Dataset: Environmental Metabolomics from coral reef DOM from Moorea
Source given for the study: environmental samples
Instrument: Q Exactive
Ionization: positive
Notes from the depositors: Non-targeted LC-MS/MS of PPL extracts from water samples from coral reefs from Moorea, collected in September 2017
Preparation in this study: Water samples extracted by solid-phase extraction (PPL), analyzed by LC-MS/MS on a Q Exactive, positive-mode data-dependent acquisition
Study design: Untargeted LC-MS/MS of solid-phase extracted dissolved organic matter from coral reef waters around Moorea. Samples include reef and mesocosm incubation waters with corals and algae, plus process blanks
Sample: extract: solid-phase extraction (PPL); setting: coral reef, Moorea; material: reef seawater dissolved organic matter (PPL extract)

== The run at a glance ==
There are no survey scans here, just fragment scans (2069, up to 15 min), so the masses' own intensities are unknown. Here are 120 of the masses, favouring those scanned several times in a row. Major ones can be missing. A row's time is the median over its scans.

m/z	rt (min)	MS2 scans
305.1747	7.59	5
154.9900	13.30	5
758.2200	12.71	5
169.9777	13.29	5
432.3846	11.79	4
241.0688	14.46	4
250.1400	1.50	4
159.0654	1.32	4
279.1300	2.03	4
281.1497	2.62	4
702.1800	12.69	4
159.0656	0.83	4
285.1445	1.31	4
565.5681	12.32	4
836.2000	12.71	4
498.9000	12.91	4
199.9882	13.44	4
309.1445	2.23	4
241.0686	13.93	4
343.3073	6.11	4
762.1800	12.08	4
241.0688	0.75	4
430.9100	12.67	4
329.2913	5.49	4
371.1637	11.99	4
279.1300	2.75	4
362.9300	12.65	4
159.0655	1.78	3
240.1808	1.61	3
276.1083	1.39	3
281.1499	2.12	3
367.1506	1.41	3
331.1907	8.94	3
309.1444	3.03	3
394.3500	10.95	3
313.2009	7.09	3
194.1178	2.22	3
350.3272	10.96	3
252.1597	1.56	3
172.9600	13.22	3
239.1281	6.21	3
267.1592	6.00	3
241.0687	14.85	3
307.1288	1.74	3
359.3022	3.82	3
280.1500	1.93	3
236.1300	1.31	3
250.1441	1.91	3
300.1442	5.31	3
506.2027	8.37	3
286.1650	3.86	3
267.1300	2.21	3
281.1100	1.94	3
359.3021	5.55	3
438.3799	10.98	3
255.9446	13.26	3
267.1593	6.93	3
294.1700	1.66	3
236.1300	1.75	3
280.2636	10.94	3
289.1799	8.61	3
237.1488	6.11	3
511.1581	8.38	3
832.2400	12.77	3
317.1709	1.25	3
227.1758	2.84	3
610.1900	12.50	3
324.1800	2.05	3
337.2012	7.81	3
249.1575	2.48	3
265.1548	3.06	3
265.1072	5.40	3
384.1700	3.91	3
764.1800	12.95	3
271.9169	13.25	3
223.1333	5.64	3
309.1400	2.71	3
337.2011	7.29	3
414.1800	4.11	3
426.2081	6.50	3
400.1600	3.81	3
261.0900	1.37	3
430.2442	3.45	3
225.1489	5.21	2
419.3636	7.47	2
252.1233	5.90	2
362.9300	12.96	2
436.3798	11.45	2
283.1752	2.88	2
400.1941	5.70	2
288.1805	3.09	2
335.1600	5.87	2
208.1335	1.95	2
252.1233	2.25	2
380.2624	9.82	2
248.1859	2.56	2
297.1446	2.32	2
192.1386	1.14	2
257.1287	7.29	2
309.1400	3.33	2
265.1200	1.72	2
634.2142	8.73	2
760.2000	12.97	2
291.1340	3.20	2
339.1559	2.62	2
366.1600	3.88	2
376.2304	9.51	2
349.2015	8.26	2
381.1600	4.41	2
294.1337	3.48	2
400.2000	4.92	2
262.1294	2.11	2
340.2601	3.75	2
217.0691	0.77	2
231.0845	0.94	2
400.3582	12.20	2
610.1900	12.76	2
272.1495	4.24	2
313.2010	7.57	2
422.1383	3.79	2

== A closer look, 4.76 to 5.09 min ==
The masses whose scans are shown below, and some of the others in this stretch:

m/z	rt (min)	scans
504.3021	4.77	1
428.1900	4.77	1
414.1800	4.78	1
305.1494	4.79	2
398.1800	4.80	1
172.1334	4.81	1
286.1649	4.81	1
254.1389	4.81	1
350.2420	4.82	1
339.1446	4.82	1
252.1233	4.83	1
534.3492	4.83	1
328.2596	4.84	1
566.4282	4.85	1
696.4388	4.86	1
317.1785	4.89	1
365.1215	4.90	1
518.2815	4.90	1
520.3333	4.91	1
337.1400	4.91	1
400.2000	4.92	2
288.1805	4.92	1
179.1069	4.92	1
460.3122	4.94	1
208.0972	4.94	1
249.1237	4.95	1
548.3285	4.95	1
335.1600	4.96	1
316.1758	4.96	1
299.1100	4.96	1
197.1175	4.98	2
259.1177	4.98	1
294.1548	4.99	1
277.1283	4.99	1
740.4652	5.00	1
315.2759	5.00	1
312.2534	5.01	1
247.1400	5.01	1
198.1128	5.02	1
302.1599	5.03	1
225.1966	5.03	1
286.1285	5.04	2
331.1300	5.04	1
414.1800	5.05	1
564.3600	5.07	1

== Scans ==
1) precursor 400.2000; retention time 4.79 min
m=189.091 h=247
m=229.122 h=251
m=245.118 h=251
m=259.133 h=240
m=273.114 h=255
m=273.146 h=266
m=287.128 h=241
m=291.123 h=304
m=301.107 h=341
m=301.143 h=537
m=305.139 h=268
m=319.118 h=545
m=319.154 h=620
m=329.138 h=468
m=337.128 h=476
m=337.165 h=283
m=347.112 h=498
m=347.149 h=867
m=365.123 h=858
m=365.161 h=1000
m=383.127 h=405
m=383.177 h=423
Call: Not annotated.

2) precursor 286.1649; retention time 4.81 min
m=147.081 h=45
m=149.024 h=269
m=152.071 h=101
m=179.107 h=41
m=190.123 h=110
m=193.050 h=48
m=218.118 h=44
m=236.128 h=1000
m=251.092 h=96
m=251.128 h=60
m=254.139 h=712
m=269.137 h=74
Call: The ion is C14H24NO5+. (p = 1.00).
Assigned peaks:
- 147.081 = C10H11O+
- 149.024 = C8H5O3+
- 152.071 = C8H10NO2+
- 179.107 = C11H15O2+
- 190.123 = C12H16NO+
- 218.118 = C13H16NO2+
- 236.128 = C13H18NO3+
- 251.128 = C14H19O4+ (H2O + NH3 lost)
- 254.139 = C13H20NO4+ (CH4O lost)

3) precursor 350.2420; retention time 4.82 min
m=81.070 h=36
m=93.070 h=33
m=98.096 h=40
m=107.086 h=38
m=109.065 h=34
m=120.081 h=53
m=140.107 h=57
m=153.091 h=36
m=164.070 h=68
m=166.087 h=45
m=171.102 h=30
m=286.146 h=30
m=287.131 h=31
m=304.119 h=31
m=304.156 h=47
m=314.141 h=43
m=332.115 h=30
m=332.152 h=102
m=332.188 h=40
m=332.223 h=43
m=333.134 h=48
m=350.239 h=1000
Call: Low-mass fragments fit 171.102 C9H15O3+, 153.091 C9H13O2+, 140.107 C8H14NO+, 120.081 C8H10N+, 109.065 C7H9O+, 107.086 C8H11+, 98.096 C6H12N+, 93.070 C7H9+, 81.070 C6H9+.

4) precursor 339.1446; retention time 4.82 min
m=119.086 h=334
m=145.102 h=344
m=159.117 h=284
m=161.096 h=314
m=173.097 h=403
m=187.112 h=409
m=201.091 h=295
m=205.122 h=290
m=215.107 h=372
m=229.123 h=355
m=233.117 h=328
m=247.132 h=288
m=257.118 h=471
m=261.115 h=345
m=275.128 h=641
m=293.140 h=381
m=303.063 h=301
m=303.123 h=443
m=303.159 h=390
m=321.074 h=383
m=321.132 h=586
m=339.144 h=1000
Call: Likely formula C17H22O7 ([M+H]+, ion C17H23O7+). (p = 0.94).
Assigned peaks:
- 119.086 = C9H11+
- 145.102 = C11H13+
- 159.117 = C12H15+
- 161.096 = C11H13O+
- 173.097 = C12H13O+
- 187.112 = C13H15O+
- 201.091 = C13H13O2+
- 205.122 = C13H17O2+
- 215.107 = C14H15O2+
- 229.123 = C15H17O2+
- 233.117 = C14H17O3+
- 257.118 = C16H17O3+
- 275.128 = C16H19O4+ (CH2O2 + H2O lost)
- 293.140 = C16H21O5+ (CH2O2 lost)
- 303.123 = C17H19O5+ (2 H2O lost)
- 339.144 = precursor

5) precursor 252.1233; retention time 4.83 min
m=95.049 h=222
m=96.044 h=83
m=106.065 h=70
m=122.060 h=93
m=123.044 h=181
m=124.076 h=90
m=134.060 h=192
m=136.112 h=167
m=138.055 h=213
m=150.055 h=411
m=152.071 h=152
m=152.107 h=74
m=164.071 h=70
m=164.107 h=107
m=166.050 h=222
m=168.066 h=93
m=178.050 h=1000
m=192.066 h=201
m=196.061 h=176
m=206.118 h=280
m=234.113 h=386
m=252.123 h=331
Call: The ion is C13H18NO4+. (p = 1.00).
Assigned peaks:
- 95.049 = C6H7O+
- 96.044 = C5H6NO+
- 106.065 = C7H8N+
- 122.060 = C7H8NO+
- 123.044 = C7H7O2+
- 124.076 = C7H10NO+
- 134.060 = C8H8NO+
- 136.112 = C9H14N+
- 138.055 = C7H8NO2+
- 150.055 = C8H8NO2+
- 152.071 = C8H10NO2+
- 152.107 = C9H14NO+
- 164.071 = C9H10NO2+ (C4H8O2 lost)
- 164.107 = C10H14NO+ (C3H4O3 lost)
- 166.050 = C8H8NO3+ (C5H10O lost)
- 168.066 = C8H10NO3+ (C5H8O lost)
- 178.050 = C9H8NO3+ (C4H10O lost)
- 192.066 = C10H10NO3+ (C3H8O lost)
- 196.061 = C9H10NO4+ (C4H8 lost)
- 206.118 = C12H16NO2+ (CH2O2 lost)
- 234.113 = C13H16NO3+ (H2O lost)
- 252.123 = precursor

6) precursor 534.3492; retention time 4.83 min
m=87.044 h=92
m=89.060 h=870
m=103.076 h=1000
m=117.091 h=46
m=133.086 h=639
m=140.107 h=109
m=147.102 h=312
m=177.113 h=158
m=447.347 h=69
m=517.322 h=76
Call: Likely COCCOCCOCCOCCOCCOCCOCCOCCOCCOCCOCCO (C23H48O12, [M+NH4]+). (p = 0.76). Class: Organooxygen compounds.
Assigned peaks:
- 87.044 = C4H7O2+
- 89.060 = C4H9O2+
- 103.076 = C5H11O2+ from *CCOCCOC
- 117.091 = C6H13O2+
- 133.086 = C6H13O3+
- 147.102 = C7H15O3+ from *CCOCCOCCOC
- 177.113 = C8H17O4+
- 517.322 = C23H49O12+ (NH3 lost)
Possible structures for C23H48O12 [M+NH4]+ (probability):
- COCCOCCOCCOCCOCCOCCOCCOCCOCCOCCOCCO, p=76%
- none of these, p=24%

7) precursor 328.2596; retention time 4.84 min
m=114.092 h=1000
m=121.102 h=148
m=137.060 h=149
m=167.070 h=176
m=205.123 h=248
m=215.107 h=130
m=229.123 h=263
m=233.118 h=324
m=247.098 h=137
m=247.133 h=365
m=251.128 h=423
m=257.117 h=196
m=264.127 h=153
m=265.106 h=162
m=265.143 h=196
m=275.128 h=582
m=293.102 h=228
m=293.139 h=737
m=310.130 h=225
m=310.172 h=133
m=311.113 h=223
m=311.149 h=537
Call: The ion is C17H34N3O3+. A better scan would help confirm this. Some main peaks are unassigned, so the spectrum may be mixed.

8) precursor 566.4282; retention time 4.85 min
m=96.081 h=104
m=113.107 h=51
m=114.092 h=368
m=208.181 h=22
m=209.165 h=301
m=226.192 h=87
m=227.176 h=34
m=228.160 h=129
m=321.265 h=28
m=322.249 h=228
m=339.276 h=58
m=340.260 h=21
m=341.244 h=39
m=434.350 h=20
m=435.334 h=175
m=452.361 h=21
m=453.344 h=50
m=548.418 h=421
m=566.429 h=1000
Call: Tentatively O=C1CCCCCNC(=O)CCCCCNC(=O)CCCCCNC(=O)CCCCCNC(=O)CCCCCN1 (C30H55N5O5, [M+H]+). (p = 0.58).
Assigned peaks:
- 96.081 = C6H10N+
- 113.107 = C6H13N2+
- 114.092 = C6H12NO+
- 208.181 = C12H22N3+
- 209.165 = C12H21N2O+
- 226.192 = C12H24N3O+
- 227.176 = C12H23N2O2+
- 228.160 = C12H22NO3+
- 322.249 = C18H32N3O2+
- 339.276 = C18H35N4O2+
- 340.260 = C18H34N3O3+
- 341.244 = C18H33N2O4+
- 434.350 = C24H44N5O2+
- 435.334 = C24H43N4O3+
- 452.361 = C24H46N5O3+
- 453.344 = C24H45N4O4+
- 548.418 = C30H54N5O4+ (H2O lost)
- 566.429 = precursor
Possible structures for C30H55N5O5 [M+H]+ (probability):
- O=C1CCCCCNC(=O)CCCCCNC(=O)CCCCCNC(=O)CCCCCNC(=O)CCCCCN1, p=58%
- none of these, p=42%

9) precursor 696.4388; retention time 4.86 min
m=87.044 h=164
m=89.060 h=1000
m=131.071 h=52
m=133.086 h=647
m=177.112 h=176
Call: Likely HO-PEG15-OH, OCCOCCOCCOCCOCCOCCOCCOCCOCCOCCOCCOCCOCCOCCOCCO (C30H62O16, [M+NH4]+). (p = 0.89). Class: Organooxygen compounds.
Assigned peaks:
- 87.044 = C4H7O2+
- 89.060 = C4H9O2+ from *CCOCCO
- 131.071 = C6H11O3+
- 133.086 = C6H13O3+ from *CCOCCOCCO
- 177.112 = C8H17O4+ from *CCOCCOCCOCCO
Possible structures for C30H62O16 [M+NH4]+ (probability):
- HO-PEG15-OH, OCCOCCOCCOCCOCCOCCOCCOCCOCCOCCOCCOCCOCCOCCOCCO, p=89%
- none of these, p=11%

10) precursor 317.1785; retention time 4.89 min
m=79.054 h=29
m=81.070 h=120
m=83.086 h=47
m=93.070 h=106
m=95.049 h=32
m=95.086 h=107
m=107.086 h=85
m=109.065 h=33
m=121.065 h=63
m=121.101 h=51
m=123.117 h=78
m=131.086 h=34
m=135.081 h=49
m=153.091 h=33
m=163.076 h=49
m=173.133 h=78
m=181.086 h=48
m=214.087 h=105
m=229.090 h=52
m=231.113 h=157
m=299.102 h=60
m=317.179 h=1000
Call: Low-mass fragments fit 173.133 C13H17+, 153.091 C9H13O2+, 131.086 C10H11+, 123.117 C9H15+, 121.101 C9H13+, 109.065 C7H9O+, 107.086 C8H11+, 95.086 C7H11+, 95.049 C6H7O+, 93.070 C7H9+, 83.086 C6H11+, 81.070 C6H9+, 79.054 C6H7+.

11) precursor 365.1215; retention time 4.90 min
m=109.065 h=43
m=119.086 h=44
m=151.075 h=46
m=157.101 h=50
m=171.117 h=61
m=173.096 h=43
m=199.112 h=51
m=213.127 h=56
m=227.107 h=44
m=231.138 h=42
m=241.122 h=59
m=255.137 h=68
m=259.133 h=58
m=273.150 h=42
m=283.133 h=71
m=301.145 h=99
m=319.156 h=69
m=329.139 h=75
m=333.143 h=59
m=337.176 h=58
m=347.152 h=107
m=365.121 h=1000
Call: The ion is C16H22NaO8+. Another ion of the same compound would help confirm this.

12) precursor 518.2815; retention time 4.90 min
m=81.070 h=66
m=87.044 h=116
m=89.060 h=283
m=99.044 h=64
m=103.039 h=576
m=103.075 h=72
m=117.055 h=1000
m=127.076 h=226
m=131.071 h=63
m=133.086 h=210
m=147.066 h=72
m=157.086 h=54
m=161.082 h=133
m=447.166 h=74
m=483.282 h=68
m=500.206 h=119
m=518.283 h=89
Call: Tentatively COC(=O)COCCOCCOCCOCCOCCOCCOCCOCCOCC(=O)O (C21H40O13, [M+NH4]+). (p = 0.63). Class: Carboxylic acids and derivatives.
Assigned peaks:
- 81.070 = C6H9+
- 87.044 = C4H7O2+
- 89.060 = C4H9O2+
- 99.044 = C5H7O2+
- 103.039 = C4H7O3+
- 103.075 = C5H11O2+
- 117.055 = C5H9O3+
- 127.076 = C7H11O2+
- 131.071 = C6H11O3+
- 133.086 = C6H13O3+
- 147.066 = C6H11O4+
- 157.086 = C8H13O3+
- 161.082 = C7H13O4+
- 518.283 = precursor
Possible structures for C21H40O13 [M+NH4]+ (probability):
- COC(=O)COCCOCCOCCOCCOCCOCCOCCOCCOCC(=O)O, p=63%
- none of these, p=37%

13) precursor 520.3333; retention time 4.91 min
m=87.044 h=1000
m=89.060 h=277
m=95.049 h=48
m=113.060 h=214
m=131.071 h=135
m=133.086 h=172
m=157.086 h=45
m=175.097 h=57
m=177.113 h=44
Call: Likely undecaethylene glycol, OCCOCCOCCOCCOCCOCCOCCOCCOCCOCCOCCO (C22H46O12, [M+NH4]+). (p = 0.71). Class: Organooxygen compounds.
Assigned peaks:
- 87.044 = C4H7O2+
- 89.060 = C4H9O2+ from *CCOCCO
- 95.049 = C6H7O+
- 113.060 = C6H9O2+
- 131.071 = C6H11O3+
- 133.086 = C6H13O3+ from *CCOCCOCCO
- 157.086 = C8H13O3+
- 175.097 = C8H15O4+
- 177.113 = C8H17O4+ from *CCOCCOCCOCCO
Possible structures for C22H46O12 [M+NH4]+ (probability):
- undecaethylene glycol, OCCOCCOCCOCCOCCOCCOCCOCCOCCOCCOCCO, p=71%
- none of these, p=29%

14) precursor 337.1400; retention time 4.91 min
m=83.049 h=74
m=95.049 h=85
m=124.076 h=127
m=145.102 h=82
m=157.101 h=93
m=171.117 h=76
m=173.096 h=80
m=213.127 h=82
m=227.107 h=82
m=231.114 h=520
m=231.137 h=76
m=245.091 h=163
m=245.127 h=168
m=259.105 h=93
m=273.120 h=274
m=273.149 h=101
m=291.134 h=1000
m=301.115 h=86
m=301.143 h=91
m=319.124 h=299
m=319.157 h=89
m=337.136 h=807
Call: Mass differences fit CH2O2 to 291.134. Low-mass fragments fit 173.096 C12H13O+, 171.117 C13H15+, 157.101 C12H13+, 145.102 C11H13+, 124.076 C7H10NO+, 95.049 C6H7O+, 83.049 C5H7O+.

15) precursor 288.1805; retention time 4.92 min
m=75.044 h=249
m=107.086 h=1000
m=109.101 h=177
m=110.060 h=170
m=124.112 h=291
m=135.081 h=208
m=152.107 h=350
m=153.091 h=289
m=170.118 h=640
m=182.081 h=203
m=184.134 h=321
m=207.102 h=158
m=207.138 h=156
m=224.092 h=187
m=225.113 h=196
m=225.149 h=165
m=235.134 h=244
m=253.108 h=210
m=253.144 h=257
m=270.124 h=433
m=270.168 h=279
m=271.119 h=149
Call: Likely formula C14H25NO5 ([M+H]+, ion C14H26NO5+). (p = 0.78).
Assigned peaks:
- 75.044 = C3H7O2+
- 107.086 = C8H11+
- 109.101 = C8H13+
- 110.060 = C6H8NO+
- 124.112 = C8H14N+
- 135.081 = C9H11O+
- 152.107 = C9H14NO+
- 153.091 = C9H13O2+
- 170.118 = C9H16NO2+
- 184.134 = C10H18NO2+
- 207.102 = C12H15O3+
- 207.138 = C13H19O2+
- 225.113 = C12H17O4+
- 225.149 = C13H21O3+ (CH5NO2 lost)
- 235.134 = C14H19O3+ (2 H2O + NH3 lost)
- 253.144 = C14H21O4+ (H2O + NH3 lost)

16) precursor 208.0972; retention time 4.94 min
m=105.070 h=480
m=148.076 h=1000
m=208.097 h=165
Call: Likely formula C11H13NO3 ([M+H]+, ion C11H14NO3+). (p = 0.91).
Assigned peaks:
- 105.070 = C8H9+
- 148.076 = C9H10NO+ (C2H4O2 lost)
- 208.097 = precursor
Possible structures for C11H13NO3 [M+H]+ (probability):
- methyl 2-oxo-2-(2-phenylethylamino)acetate, COC(=O)C(=O)NCCc1ccccc1, p=22%
- 3-oxo-3-(2-phenylethylamino)propanoic acid, O=C(O)CC(=O)NCCc1ccccc1 (in silico), p=14%
- none of these, p=64%

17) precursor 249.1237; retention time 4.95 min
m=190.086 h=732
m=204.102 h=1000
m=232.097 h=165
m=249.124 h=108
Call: Likely formula C13H16N2O3 ([M+H]+, ion C13H17N2O3+). (p = 0.93).
Assigned peaks:
- 190.086 = C11H12NO2+ (C2H5NO lost)
- 204.102 = C12H14NO2+ (CH3NO lost)
- 232.097 = C13H14NO3+ (NH3 lost)
- 249.124 = precursor
Possible structures for C13H16N2O3 [M+H]+ (probability):
- 2-(5-methoxy-1,3-dimethyl-2-oxoindol-3-yl)acetamide, COc1ccc2c(c1)C(C)(CC(N)=O)C(=O)N2C, p=30%
- none of these, p=70%

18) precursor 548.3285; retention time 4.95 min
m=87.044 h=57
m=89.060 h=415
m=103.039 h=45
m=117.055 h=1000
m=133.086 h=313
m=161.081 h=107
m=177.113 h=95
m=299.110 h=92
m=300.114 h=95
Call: Likely COC(=O)COCCOCCOCCOCCOCCOCCOCCOCCOCCOCCO (C23H46O13, [M+NH4]+). (p = 0.73). Class: Carboxylic acids and derivatives.
Assigned peaks:
- 87.044 = C4H7O2+
- 89.060 = C4H9O2+ from *CCOCCO
- 103.039 = C4H7O3+
- 117.055 = C5H9O3+
- 133.086 = C6H13O3+ from *CCOCCOCCO
- 161.081 = C7H13O4+
- 177.113 = C8H17O4+ from *CCOCCOCCOCCO
Possible structures for C23H46O13 [M+NH4]+ (probability):
- COC(=O)COCCOCCOCCOCCOCCOCCOCCOCCOCCOCCO, p=73%
- O=C(O)CCOCCOCCOCCOCCOCCOCCOCCOCCOCCOCCO, p=4%
- none of these, p=23%

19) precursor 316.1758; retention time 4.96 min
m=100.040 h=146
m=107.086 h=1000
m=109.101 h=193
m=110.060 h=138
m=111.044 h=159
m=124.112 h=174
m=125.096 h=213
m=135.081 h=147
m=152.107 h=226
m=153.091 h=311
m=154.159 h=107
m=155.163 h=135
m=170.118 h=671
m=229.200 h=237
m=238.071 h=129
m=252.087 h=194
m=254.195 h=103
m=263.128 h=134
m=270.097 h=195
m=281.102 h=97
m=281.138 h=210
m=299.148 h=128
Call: The ion is C15H26NO6+. (p = 0.98).
Assigned peaks:
- 107.086 = C8H11+
- 109.101 = C8H13+
- 111.044 = C6H7O2+
- 125.096 = C8H13O+
- 135.081 = C9H11O+
- 152.107 = C9H14NO+
- 153.091 = C9H13O2+
- 154.159 = C10H20N+
- 170.118 = C9H16NO2+
- 263.128 = C15H19O4+ (2 H2O + NH3 lost)
- 281.138 = C15H21O5+ (H2O + NH3 lost)

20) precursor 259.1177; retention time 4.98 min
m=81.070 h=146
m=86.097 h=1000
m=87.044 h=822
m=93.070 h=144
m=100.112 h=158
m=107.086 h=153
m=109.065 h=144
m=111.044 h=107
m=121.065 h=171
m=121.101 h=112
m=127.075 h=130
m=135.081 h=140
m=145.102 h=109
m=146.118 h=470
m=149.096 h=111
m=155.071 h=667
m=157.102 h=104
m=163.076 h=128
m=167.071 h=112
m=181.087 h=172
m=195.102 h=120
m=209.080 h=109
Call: Mass differences fit CH2O2 + H2O to 195.102, C5H8O4 to 127.075. Low-mass fragments fit 167.071 C9H11O3+, 155.071 C8H11O3+, 149.096 C10H13O+, 135.081 C9H11O+, 127.075 C7H11O2+, 121.101 C9H13+, 121.065 C8H9O+, 111.044 C6H7O2+, 109.065 C7H9O+, 107.086 C8H11+, 100.112 C6H14N+, 93.070 C7H9+, 87.044 C4H7O2+, 86.097 C5H12N+, 81.070 C6H9+.

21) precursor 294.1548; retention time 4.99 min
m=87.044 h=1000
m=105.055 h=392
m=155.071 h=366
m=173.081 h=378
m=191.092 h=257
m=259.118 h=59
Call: Tentatively 3R-[3R-(3R-Hydroxybutyryloxy)-butyryloxy)buteric acid, CC(O)CC(=O)OC(C)CC(=O)OC(C)CC(=O)O (C12H20O7, [M+NH4]+). (p = 0.70). Class: Carboxylic acids and derivatives.
Assigned peaks:
- 87.044 = C4H7O2+
- 105.055 = C4H9O3+
- 155.071 = C8H11O3+
- 173.081 = C8H13O4+
- 191.092 = C8H15O5+
- 259.118 = C12H19O6+ (H2O + NH3 lost)
Possible structures for C12H20O7 [M+NH4]+ (probability):
- 3R-[3R-(3R-Hydroxybutyryloxy)-butyryloxy)buteric acid, CC(O)CC(=O)OC(C)CC(=O)OC(C)CC(=O)O, p=70%
- none of these, p=30%

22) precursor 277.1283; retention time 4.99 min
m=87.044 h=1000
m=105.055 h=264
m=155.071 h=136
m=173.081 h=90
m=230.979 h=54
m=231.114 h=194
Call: Elutes with scan 21, and together they fit one molecule, C12H20O7, as [M+NH4]+ there and [M+H]+ here. The ion is then C12H21O7+.
Assigned peaks:
- 87.044 = C4H7O2+
- 105.055 = C4H9O3+
- 155.071 = C8H11O3+
- 173.081 = C8H13O4+
Possible structures (probability):
- 3R-[3R-(3R-Hydroxybutyryloxy)-butyryloxy)buteric acid, CC(O)CC(=O)OC(C)CC(=O)OC(C)CC(=O)O as [M+H]+, p=43%
- CC(O)CC(=O)OCC(O)C(O)COC(=O)CC(C)O as [M+H-H2O]+, p=4%
- none of these, p=53%

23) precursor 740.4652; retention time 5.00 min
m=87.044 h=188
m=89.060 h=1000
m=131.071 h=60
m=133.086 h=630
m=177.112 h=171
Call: Likely HO-PEG16-OH, OCCOCCOCCOCCOCCOCCOCCOCCOCCOCCOCCOCCOCCOCCOCCOCCO (C32H66O17, [M+NH4]+). (p = 0.84). Class: Organooxygen compounds.
Assigned peaks:
- 87.044 = C4H7O2+
- 89.060 = C4H9O2+ from *CCOCCO
- 131.071 = C6H11O3+
- 133.086 = C6H13O3+ from *CCOCCOCCO
- 177.112 = C8H17O4+ from *CCOCCOCCOCCO
Possible structures for C32H66O17 [M+NH4]+ (probability):
- HO-PEG16-OH, OCCOCCOCCOCCOCCOCCOCCOCCOCCOCCOCCOCCOCCOCCOCCOCCO, p=84%
- none of these, p=16%

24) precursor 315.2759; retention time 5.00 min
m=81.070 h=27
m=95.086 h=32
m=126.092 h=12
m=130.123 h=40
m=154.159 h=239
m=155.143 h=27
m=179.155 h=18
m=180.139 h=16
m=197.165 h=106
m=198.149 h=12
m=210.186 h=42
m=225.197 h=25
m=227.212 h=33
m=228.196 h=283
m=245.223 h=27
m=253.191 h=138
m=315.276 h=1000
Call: Low-mass fragments fit 154.159 C10H20N+, 130.123 C7H16NO+, 95.086 C7H11+, 81.070 C6H9+. Candidate ion formulas, none certain: C16H35N4O2+, score 0.25.

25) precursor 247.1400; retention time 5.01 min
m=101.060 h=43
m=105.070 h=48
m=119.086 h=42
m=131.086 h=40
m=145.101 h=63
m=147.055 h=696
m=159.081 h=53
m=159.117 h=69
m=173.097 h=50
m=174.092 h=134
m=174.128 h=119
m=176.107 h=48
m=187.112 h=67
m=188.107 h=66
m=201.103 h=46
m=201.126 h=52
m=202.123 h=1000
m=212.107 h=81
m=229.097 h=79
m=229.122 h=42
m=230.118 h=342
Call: Low-mass fragments fit 174.128 C12H16N+.

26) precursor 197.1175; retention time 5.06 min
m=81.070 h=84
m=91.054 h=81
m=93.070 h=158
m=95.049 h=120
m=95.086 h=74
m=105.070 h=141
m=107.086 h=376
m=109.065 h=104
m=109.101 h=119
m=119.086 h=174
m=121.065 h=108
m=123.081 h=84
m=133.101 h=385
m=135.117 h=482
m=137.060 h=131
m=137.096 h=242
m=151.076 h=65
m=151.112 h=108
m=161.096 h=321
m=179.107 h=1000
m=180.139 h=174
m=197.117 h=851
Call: [M+H]+ of Loliolide (C11H16O3); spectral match. CC1(C)CC(O)CC2(C)OC(=O)C=C12 Stereochemistry is not determined.
Assigned peaks:
- 81.070 = C6H9+
- 91.054 = C7H7+
- 93.070 = C7H9+
- 95.049 = C6H7O+
- 95.086 = C7H11+
- 105.070 = C8H9+ (C3H8O3 lost)
- 107.086 = C8H11+ (C3H6O3 lost)
- 109.065 = C7H9O+ (C4H8O2 lost)
- 109.101 = C8H13+ (C3H4O3 lost)
- 119.086 = C9H11+ (C2H6O3 lost)
- 121.065 = C8H9O+ (C3H8O2 lost)
- 123.081 = C8H11O+ (C3H6O2 lost)
- 133.101 = C10H13+ (CH2O2 + H2O lost)
- 135.117 = C10H15+ (CH2O3 lost)
- 137.060 = C8H9O2+ (C3H8O lost)
- 137.096 = C9H13O+ (C2H4O2 lost)
- 151.076 = C9H11O2+ (C2H6O lost)
- 151.112 = C10H15O+ (CH2O2 lost)
- 161.096 = C11H13O+ (2 H2O lost)
- 179.107 = C11H15O2+ (H2O lost)
- 197.117 = precursor

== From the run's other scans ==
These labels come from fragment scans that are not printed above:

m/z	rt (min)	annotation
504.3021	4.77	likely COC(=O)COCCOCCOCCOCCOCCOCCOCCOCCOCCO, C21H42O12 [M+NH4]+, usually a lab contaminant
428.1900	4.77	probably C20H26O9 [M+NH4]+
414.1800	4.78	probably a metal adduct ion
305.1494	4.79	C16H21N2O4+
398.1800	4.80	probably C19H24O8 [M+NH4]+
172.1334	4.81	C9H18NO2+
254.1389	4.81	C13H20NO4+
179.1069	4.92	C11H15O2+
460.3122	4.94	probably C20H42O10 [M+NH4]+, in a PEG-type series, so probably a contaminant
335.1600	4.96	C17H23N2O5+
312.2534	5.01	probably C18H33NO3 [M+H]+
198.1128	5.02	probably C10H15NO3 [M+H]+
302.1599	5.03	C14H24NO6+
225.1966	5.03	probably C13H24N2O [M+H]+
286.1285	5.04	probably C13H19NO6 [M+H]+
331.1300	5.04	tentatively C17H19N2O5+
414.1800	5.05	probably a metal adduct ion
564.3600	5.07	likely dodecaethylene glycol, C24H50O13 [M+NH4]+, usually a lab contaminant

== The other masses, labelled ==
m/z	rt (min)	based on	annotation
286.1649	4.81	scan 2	C14H24NO5+
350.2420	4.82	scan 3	unlabelled
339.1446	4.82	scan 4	probably C17H22O7 [M+H]+
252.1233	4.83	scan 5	C13H18NO4+
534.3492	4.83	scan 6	likely COCCOCCOCCOCCOCCOCCOCCOCCOCCOCCOCCO, C23H48O12 [M+NH4]+, usually a lab contaminant
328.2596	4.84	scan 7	probably C17H34N3O3+ (the spectrum may be mixed)
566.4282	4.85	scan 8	tentatively O=C1CCCCCNC(=O)CCCCCNC(=O)CCCCCNC(=O)CCCCCNC(=O)CCCCCN1, C30H55N5O5 [M+H]+, usually a lab contaminant
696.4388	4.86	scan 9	likely HO-PEG15-OH, C30H62O16 [M+NH4]+, usually a lab contaminant
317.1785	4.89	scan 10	unlabelled
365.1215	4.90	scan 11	probably C16H22NaO8+
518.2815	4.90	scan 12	tentatively COC(=O)COCCOCCOCCOCCOCCOCCOCCOCCOCC(=O)O, C21H40O13 [M+NH4]+, usually a lab contaminant
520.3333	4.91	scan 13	likely undecaethylene glycol, C22H46O12 [M+NH4]+, usually a lab contaminant
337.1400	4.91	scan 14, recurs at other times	unlabelled (perhaps background, or a peak's tail)
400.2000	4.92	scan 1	unlabelled
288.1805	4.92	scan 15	probably C14H25NO5 [M+H]+
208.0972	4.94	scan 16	probably C11H13NO3 [M+H]+
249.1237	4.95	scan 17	probably C13H16N2O3 [M+H]+
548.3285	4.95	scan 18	likely COC(=O)COCCOCCOCCOCCOCCOCCOCCOCCOCCOCCO, C23H46O13 [M+NH4]+, usually a lab contaminant
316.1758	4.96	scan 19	C15H26NO6+
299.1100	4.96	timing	probably [M+Na]+ of the molecule that gives 294.1548 (C12H20O7)
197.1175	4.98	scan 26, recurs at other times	putatively Loliolide, C11H16O3 [M+H]+ (perhaps background, or a peak's tail)
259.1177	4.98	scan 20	unlabelled
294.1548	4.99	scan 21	tentatively 3R-[3R-(3R-Hydroxybutyryloxy)-butyryloxy)buteric acid, C12H20O7 [M+NH4]+
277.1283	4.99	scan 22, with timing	probably [M+H]+ of the molecule that gives 294.1548 (C12H20O7)
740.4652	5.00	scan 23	likely HO-PEG16-OH, C32H66O17 [M+NH4]+, usually a lab contaminant
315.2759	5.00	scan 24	unlabelled
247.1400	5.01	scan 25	unlabelled

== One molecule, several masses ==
- At 4.99 min, 3 masses probably come from one molecule, tentatively 3R-[3R-(3R-Hydroxybutyryloxy)-butyryloxy)buteric acid (C12H20O7): 294.1548 [M+NH4]+, 277.1283 [M+H]+ and 299.1100 [M+Na]+.